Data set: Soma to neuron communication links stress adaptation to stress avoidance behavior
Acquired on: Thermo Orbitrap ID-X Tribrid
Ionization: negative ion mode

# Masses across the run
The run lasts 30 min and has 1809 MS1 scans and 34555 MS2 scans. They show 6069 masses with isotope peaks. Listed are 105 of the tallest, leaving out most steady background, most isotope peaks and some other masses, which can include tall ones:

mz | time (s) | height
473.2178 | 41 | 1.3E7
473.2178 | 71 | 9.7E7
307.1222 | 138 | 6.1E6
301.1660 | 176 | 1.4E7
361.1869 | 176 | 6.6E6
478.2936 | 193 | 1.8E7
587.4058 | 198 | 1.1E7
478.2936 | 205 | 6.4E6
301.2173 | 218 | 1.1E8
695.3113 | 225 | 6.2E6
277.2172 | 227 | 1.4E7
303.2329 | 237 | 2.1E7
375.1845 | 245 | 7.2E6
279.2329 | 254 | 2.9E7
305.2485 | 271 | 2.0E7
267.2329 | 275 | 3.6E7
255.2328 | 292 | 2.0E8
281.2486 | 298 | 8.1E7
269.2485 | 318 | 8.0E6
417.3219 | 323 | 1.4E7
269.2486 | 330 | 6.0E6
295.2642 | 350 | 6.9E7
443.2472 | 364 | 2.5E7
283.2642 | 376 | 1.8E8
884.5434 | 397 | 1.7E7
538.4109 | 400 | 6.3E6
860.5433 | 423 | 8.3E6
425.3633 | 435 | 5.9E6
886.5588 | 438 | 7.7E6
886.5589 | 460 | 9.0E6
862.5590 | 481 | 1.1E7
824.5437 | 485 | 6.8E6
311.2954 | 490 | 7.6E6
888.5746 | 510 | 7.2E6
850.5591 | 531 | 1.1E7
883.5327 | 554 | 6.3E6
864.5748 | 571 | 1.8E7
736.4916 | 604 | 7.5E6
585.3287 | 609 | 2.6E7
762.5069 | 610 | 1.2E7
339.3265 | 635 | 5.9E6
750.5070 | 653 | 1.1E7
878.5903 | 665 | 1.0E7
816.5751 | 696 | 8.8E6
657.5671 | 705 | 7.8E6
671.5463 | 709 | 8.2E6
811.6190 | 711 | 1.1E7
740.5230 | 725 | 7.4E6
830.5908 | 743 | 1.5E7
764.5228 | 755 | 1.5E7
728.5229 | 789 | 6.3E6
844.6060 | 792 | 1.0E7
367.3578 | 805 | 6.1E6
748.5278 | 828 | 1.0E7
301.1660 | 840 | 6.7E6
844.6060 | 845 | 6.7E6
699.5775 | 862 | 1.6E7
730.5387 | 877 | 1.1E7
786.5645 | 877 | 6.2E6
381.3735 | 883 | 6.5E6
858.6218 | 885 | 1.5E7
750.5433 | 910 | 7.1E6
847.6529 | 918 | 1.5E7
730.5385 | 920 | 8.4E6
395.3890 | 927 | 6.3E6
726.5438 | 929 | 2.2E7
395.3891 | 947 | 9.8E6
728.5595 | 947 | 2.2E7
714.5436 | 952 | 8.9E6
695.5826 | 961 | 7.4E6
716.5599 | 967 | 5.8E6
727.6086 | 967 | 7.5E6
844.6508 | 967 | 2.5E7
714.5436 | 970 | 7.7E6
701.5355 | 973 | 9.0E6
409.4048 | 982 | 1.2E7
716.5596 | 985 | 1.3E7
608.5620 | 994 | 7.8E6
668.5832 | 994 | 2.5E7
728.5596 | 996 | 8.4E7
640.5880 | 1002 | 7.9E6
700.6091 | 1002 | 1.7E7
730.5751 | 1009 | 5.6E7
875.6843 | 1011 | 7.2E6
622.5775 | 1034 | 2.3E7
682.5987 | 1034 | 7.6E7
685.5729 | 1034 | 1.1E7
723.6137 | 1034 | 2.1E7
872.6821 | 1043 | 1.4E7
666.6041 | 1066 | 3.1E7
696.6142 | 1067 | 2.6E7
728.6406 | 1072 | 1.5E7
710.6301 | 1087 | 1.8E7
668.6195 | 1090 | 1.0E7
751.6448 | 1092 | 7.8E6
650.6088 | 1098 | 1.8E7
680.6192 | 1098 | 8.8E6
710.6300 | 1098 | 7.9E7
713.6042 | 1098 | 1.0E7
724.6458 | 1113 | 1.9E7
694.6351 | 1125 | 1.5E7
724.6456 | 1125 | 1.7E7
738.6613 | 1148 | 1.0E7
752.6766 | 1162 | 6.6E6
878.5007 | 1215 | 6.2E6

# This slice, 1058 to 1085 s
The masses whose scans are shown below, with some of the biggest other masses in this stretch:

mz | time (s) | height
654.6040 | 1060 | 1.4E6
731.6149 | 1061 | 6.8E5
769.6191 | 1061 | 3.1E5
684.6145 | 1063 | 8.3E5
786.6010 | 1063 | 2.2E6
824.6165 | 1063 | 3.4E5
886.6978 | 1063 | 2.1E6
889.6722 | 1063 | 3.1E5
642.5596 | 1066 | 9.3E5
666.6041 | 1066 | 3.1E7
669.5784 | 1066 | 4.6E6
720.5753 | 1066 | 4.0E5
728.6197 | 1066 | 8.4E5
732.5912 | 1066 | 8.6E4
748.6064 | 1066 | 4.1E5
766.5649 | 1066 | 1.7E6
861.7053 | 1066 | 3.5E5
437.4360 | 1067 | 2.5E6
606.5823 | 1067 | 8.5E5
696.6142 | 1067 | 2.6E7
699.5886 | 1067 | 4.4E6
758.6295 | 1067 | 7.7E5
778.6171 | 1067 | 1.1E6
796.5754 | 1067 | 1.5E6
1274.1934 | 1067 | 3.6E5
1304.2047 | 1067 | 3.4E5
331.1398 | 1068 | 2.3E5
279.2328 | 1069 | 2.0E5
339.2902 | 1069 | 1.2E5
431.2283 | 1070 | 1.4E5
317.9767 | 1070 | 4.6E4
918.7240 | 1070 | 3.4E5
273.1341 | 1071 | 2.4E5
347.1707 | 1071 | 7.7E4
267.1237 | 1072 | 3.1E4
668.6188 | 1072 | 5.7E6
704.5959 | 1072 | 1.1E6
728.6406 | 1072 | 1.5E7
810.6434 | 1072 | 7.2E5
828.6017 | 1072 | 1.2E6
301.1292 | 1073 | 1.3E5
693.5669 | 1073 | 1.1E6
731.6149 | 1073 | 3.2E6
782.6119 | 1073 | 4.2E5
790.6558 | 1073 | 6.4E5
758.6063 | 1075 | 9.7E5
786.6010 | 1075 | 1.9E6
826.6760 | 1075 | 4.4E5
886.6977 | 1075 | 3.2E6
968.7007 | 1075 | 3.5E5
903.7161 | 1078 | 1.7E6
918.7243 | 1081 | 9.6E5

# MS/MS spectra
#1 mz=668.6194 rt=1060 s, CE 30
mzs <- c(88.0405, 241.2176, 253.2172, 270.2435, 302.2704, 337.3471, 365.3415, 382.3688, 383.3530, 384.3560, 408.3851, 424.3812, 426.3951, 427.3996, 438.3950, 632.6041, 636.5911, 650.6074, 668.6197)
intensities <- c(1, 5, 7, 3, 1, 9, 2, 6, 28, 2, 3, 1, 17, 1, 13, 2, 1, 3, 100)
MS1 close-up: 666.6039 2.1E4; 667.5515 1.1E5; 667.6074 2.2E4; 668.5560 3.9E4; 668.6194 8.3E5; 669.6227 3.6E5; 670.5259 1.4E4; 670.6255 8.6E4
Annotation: Ion formula C41H82NO5-; adduct and structure open. Likely class: Sphingolipids.
Peak formulas, by exact mass:
  88.0405 C3H6NO2-
  241.2176 C15H29O2-
  253.2172 C16H29O2-
  270.2435 C16H32NO2-
  302.2704 C17H36NO3-
  337.3471 C23H45O-
  365.3415 C24H45O2-
  382.3688 C24H48NO2-
  383.3530 C24H47O3-
  408.3851 C26H50NO2-
  426.3951 C26H52NO3-
  438.3950 C27H52NO3-
  650.6074 C41H80NO4-
  668.6197 C41H82NO5- precursor

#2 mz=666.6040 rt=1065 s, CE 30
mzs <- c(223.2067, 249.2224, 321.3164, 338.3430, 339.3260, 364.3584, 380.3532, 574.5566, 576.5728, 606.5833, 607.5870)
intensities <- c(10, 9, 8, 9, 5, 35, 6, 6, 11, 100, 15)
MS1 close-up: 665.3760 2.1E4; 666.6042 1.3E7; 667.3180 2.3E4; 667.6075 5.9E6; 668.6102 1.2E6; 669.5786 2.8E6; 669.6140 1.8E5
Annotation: Ion formula C41H80NO5-; adduct and structure open. Likely class: Sphingolipids.
Peak formulas, by exact mass:
  223.2067 C15H27O-
  249.2224 C17H29O-
  321.3164 C22H41O-
  338.3430 C22H44NO-
  339.3260 C22H43O2-
  364.3584 C24H46NO-
  380.3532 C24H46NO2-
  574.5566 C38H72NO2-
  576.5728 C38H74NO2-
  606.5833 C39H76NO3-

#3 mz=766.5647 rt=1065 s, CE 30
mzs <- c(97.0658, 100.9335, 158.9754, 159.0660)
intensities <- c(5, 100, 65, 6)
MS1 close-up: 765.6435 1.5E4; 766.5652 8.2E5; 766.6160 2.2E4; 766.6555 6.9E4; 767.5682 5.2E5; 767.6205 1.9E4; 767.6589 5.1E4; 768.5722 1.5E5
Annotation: No confident formula. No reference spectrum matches.

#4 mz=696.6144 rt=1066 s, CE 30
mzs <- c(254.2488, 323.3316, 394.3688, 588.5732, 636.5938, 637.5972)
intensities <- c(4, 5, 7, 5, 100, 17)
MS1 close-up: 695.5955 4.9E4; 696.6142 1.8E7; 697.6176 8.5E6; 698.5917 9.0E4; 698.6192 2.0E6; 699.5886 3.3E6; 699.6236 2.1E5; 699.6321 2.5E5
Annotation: Ion formula C42H82NO6-; adduct and structure open.
Peak formulas, by exact mass:
  254.2488 C16H32NO-
  323.3316 C22H43O-
  394.3688 C25H48NO2-
  588.5732 C39H74NO2-
  636.5938 C40H78NO4-

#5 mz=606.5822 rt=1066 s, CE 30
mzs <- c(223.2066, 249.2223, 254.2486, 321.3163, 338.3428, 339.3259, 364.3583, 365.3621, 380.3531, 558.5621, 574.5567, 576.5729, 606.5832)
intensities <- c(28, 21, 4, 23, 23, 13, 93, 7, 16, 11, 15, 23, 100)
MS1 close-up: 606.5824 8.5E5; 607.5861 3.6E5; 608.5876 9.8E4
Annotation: Elutes with scan 2, and together they fit one molecule, C39H77NO3, as [M+CH3COO]- there and [M-H]- here. That would make the ion C39H76NO3-.
Peak formulas, by exact mass:
  223.2066 C15H27O-
  249.2223 C17H29O-
  254.2486 C16H32NO-
  321.3163 C22H41O-
  338.3428 C22H44NO-
  339.3259 C22H43O2-
  364.3583 C24H46NO-
  380.3531 C24H46NO2-
  558.5621 C38H72NO-
  574.5567 C38H72NO2-
  576.5729 C38H74NO2-
  606.5832 C39H76NO3- precursor

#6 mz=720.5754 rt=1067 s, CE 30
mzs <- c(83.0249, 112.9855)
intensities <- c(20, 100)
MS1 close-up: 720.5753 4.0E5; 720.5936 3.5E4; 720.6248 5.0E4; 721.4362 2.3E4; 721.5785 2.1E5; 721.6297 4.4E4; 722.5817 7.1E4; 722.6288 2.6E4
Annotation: Comes out with scan 2, and together they fit one molecule, C39H77NO3, as [M+CH3COO]- there and [M+CF3COO]- here. The ion is then C41H77F3NO5-.
Peak formulas, by exact mass:
  112.9855 C2F3O2-

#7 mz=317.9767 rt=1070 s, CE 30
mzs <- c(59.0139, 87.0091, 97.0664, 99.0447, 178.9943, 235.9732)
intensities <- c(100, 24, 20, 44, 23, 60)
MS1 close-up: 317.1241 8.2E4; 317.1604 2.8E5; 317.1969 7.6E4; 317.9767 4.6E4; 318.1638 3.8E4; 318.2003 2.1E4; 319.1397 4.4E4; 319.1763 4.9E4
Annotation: No confident formula. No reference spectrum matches. The spectrum may be mixed.

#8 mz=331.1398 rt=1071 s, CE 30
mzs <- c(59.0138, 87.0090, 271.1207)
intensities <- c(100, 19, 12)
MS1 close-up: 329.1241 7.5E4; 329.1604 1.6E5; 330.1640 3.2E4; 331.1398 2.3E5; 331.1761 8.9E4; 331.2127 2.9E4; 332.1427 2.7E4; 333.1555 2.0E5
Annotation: Ion formula C15H23O8-; adduct and structure open.
Peak formulas, by exact mass:
  59.0138 C2H3O2-
  87.0090 C3H3O3-

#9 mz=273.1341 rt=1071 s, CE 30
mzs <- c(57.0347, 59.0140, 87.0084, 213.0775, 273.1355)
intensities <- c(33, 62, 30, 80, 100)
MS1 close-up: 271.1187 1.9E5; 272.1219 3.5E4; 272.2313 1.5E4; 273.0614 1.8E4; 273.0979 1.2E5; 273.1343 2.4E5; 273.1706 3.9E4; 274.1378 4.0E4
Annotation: Ion formula C13H21O6-; adduct and structure open.
Peak formulas, by exact mass:
  57.0347 C3H5O-
  59.0140 C2H3O2-
  87.0084 C3H3O3-
  213.0775 C10H13O5-
  273.1355 C13H21O6- precursor

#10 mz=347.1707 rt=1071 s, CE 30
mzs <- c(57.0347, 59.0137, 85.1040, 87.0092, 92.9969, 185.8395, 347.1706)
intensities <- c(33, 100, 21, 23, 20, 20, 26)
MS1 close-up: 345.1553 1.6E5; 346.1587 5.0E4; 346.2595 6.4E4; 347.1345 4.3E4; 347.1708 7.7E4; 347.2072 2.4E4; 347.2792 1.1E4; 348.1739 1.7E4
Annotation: Ion formula C16H27O8-; adduct and structure open.
Peak formulas, by exact mass:
  57.0347 C3H5O-
  59.0137 C2H3O2-
  87.0092 C3H3O3-
  347.1706 C16H27O8- precursor

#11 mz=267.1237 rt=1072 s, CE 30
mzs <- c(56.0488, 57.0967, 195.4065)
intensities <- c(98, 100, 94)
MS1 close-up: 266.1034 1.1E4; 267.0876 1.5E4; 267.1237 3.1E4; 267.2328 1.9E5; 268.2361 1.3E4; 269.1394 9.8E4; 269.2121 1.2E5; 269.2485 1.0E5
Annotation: Ion formula probably C14H19O5-. Another ion of the same compound would help confirm this. The spectrum may be mixed.

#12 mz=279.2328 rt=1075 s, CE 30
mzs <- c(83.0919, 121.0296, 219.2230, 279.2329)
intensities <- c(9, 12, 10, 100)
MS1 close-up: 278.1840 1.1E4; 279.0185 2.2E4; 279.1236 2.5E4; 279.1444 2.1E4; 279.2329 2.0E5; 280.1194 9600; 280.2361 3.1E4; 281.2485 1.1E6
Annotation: Ion formula probably C18H31O2-. Another ion of the same compound would help confirm this.

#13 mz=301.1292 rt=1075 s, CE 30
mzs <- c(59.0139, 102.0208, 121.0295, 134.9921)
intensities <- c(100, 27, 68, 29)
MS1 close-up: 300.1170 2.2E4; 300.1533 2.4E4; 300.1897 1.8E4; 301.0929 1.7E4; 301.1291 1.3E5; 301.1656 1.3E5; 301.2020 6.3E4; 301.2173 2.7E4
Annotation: Ion formula C14H21O7-; adduct and structure open. A better scan would help confirm this. The spectrum may be mixed.
Peak formulas, by exact mass:
  59.0139 C2H3O2-
  121.0295 C7H5O2-

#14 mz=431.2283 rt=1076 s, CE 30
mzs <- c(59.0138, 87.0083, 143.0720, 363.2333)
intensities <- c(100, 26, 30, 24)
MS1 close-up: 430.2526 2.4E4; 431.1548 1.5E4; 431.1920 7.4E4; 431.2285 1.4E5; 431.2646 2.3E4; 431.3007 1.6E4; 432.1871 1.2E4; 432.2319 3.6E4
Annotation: Ion formula C21H35O9-; adduct and structure open. A better scan would help confirm this.
Peak formulas, by exact mass:
  59.0138 C2H3O2-
  87.0083 C3H3O3-
  143.0720 C7H11O3-

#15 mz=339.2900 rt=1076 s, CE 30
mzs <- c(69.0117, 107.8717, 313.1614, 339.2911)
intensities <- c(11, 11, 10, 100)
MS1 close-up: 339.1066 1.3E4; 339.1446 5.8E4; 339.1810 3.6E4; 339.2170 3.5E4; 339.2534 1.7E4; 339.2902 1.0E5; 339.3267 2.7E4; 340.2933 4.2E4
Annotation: Ion formula probably C21H39O3-. The spectrum may be mixed.

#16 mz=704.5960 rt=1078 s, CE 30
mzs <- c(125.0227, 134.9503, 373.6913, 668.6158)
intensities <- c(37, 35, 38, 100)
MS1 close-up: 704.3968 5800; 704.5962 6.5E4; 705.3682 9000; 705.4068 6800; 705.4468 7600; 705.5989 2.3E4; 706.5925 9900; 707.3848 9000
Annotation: This mass peaks at the same time as that of scan 1, and the two masses fit one molecule, C41H83NO5, as [M-H]- there and [M+Cl]- here. The ion is then C41H83ClNO5-.

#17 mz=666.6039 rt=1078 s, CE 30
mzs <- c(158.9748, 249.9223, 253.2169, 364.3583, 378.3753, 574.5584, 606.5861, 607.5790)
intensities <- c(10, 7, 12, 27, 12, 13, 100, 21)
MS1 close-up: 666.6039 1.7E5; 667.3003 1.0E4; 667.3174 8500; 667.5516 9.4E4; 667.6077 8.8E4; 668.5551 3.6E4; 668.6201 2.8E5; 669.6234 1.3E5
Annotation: Ion formula C41H80NO5-; adduct and structure open. A better scan would help confirm this.

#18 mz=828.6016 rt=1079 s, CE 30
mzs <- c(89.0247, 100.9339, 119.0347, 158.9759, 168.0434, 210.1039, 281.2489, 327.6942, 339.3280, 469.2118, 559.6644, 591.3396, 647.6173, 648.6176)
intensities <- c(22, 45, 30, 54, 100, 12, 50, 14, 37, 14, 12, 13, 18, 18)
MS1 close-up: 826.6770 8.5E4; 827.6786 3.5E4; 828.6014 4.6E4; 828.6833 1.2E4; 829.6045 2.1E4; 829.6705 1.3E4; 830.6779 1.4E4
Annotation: No confident formula. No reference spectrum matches.

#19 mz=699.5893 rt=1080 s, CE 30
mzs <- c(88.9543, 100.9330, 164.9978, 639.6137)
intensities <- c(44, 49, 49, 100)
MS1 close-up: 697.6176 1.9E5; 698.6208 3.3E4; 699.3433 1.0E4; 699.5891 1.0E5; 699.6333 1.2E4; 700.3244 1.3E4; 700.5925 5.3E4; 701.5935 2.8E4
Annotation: Reads as inorganic or metal-containing ion.

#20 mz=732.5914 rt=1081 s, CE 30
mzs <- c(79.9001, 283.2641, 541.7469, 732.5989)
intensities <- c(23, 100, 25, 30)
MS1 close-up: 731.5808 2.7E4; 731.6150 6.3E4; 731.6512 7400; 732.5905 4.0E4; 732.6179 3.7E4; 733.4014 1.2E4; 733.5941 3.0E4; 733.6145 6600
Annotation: A weak lead: PE O-36:0, C41H84NO7P, [M-H]-. A better scan would help confirm this.
Peak formulas, by exact mass:
  283.2641 C18H35O2-
  732.5989 C41H83NO7P- precursor

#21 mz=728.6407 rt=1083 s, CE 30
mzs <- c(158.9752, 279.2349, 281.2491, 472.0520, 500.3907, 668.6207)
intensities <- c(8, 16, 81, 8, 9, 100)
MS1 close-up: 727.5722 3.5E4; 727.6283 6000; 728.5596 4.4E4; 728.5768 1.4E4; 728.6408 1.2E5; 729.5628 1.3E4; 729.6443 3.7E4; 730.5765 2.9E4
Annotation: C43H86NO7-; most likely C41H83NO5 as [M+CH3COO]-. No structure assigned. Likely class: Sphingolipids.
Peak formulas, by exact mass:
  281.2491 C18H33O2-
  668.6207 C41H82NO5-

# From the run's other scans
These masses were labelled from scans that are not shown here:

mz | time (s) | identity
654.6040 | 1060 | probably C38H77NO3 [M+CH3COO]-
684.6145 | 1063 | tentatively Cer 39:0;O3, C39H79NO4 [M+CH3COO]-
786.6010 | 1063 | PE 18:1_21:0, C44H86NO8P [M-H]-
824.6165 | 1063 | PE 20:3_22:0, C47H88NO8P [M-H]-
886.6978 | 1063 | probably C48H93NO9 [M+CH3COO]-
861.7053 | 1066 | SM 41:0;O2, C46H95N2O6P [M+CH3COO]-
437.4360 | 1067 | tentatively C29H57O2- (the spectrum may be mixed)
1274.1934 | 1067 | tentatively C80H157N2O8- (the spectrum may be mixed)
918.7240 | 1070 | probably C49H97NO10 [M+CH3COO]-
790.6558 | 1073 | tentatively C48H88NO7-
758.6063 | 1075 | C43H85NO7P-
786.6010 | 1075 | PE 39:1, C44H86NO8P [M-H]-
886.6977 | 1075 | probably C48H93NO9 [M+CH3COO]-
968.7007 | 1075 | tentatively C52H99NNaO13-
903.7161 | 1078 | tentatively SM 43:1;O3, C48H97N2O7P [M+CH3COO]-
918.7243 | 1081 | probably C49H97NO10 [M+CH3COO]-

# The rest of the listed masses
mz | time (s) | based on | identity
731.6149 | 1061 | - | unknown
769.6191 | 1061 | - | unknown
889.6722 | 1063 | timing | probably [M+NO3]- of the molecule that gives 886.6978 (C48H93NO9)
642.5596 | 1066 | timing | probably [M+Cl]- of the molecule that gives 666.6041 (C39H77NO3)
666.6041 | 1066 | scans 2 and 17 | C41H80NO5-, which with 606.5823, 642.5596, 669.5784 and 720.5753 fits [M+CH3COO]- of C39H77NO3
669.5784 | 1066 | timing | probably [M+NO3]- of the molecule that gives 666.6041 (C39H77NO3)
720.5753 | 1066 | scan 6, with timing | probably [M+CF3COO]- of the molecule that gives 666.6041 (C39H77NO3)
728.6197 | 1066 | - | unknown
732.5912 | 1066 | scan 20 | tentatively PE O-36:0, C41H84NO7P [M-H]-
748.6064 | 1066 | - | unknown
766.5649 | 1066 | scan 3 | unknown
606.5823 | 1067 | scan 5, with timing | probably [M-H]- of the molecule that gives 666.6041 (C39H77NO3)
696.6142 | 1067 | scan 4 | C42H82NO6-
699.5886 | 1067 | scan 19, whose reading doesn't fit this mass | unknown
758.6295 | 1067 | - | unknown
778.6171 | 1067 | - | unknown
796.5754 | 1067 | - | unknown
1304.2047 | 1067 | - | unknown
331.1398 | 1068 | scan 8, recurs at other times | C15H23O8- (perhaps background, or a peak's tail)
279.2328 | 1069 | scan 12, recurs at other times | tentatively C18H31O2- (perhaps background, or a peak's tail)
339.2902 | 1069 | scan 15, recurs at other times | tentatively C21H39O3- (the spectrum may be mixed) (perhaps background, or a peak's tail)
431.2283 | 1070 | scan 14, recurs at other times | probably C21H35O9- (perhaps background, or a peak's tail)
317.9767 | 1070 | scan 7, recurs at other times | unknown (perhaps background, or a peak's tail)
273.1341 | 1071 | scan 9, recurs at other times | C13H21O6- (perhaps background, or a peak's tail)
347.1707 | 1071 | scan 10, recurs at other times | C16H27O8- (perhaps background, or a peak's tail)
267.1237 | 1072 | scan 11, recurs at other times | tentatively C14H19O5- (the spectrum may be mixed) (perhaps background, or a peak's tail)
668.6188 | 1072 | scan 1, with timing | probably [M-H]- of the molecule that gives 728.6406 (C41H83NO5)
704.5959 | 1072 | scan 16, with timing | probably [M+Cl]- of the molecule that gives 728.6406 (C41H83NO5)
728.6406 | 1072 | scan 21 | probably C41H83NO5 [M+CH3COO]-
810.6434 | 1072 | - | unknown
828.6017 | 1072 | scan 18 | unknown
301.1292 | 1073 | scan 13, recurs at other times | probably C14H21O7- (the spectrum may be mixed) (perhaps background, or a peak's tail)
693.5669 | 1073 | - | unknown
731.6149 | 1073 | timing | probably [M+NO3]- of the molecule that gives 728.6406 (C41H83NO5)
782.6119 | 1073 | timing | probably [M+CF3COO]- of the molecule that gives 728.6406 (C41H83NO5)
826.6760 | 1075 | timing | probably [M-H]- of the molecule that gives 886.6977 (C48H93NO9)

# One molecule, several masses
- At 1063 s, 2 masses probably come from one molecule, C48H93NO9: 886.6978 [M+CH3COO]- and 889.6722 [M+NO3]-.
- At 1066 s, 5 masses probably come from one molecule, C39H77NO3: 666.6041 [M+CH3COO]-, 606.5823 [M-H]-, 642.5596 [M+Cl]-, 669.5784 [M+NO3]- and 720.5753 [M+CF3COO]-.
- At 1072 s, 5 masses probably come from one molecule, C41H83NO5: 728.6406 [M+CH3COO]-, 668.6188 [M-H]-, 704.5959 [M+Cl]-, 731.6149 [M+NO3]- and 782.6119 [M+CF3COO]-.
- At 1075 s, 2 masses probably come from one molecule, C48H93NO9: 886.6977 [M+CH3COO]- and 826.6760 [M-H]-.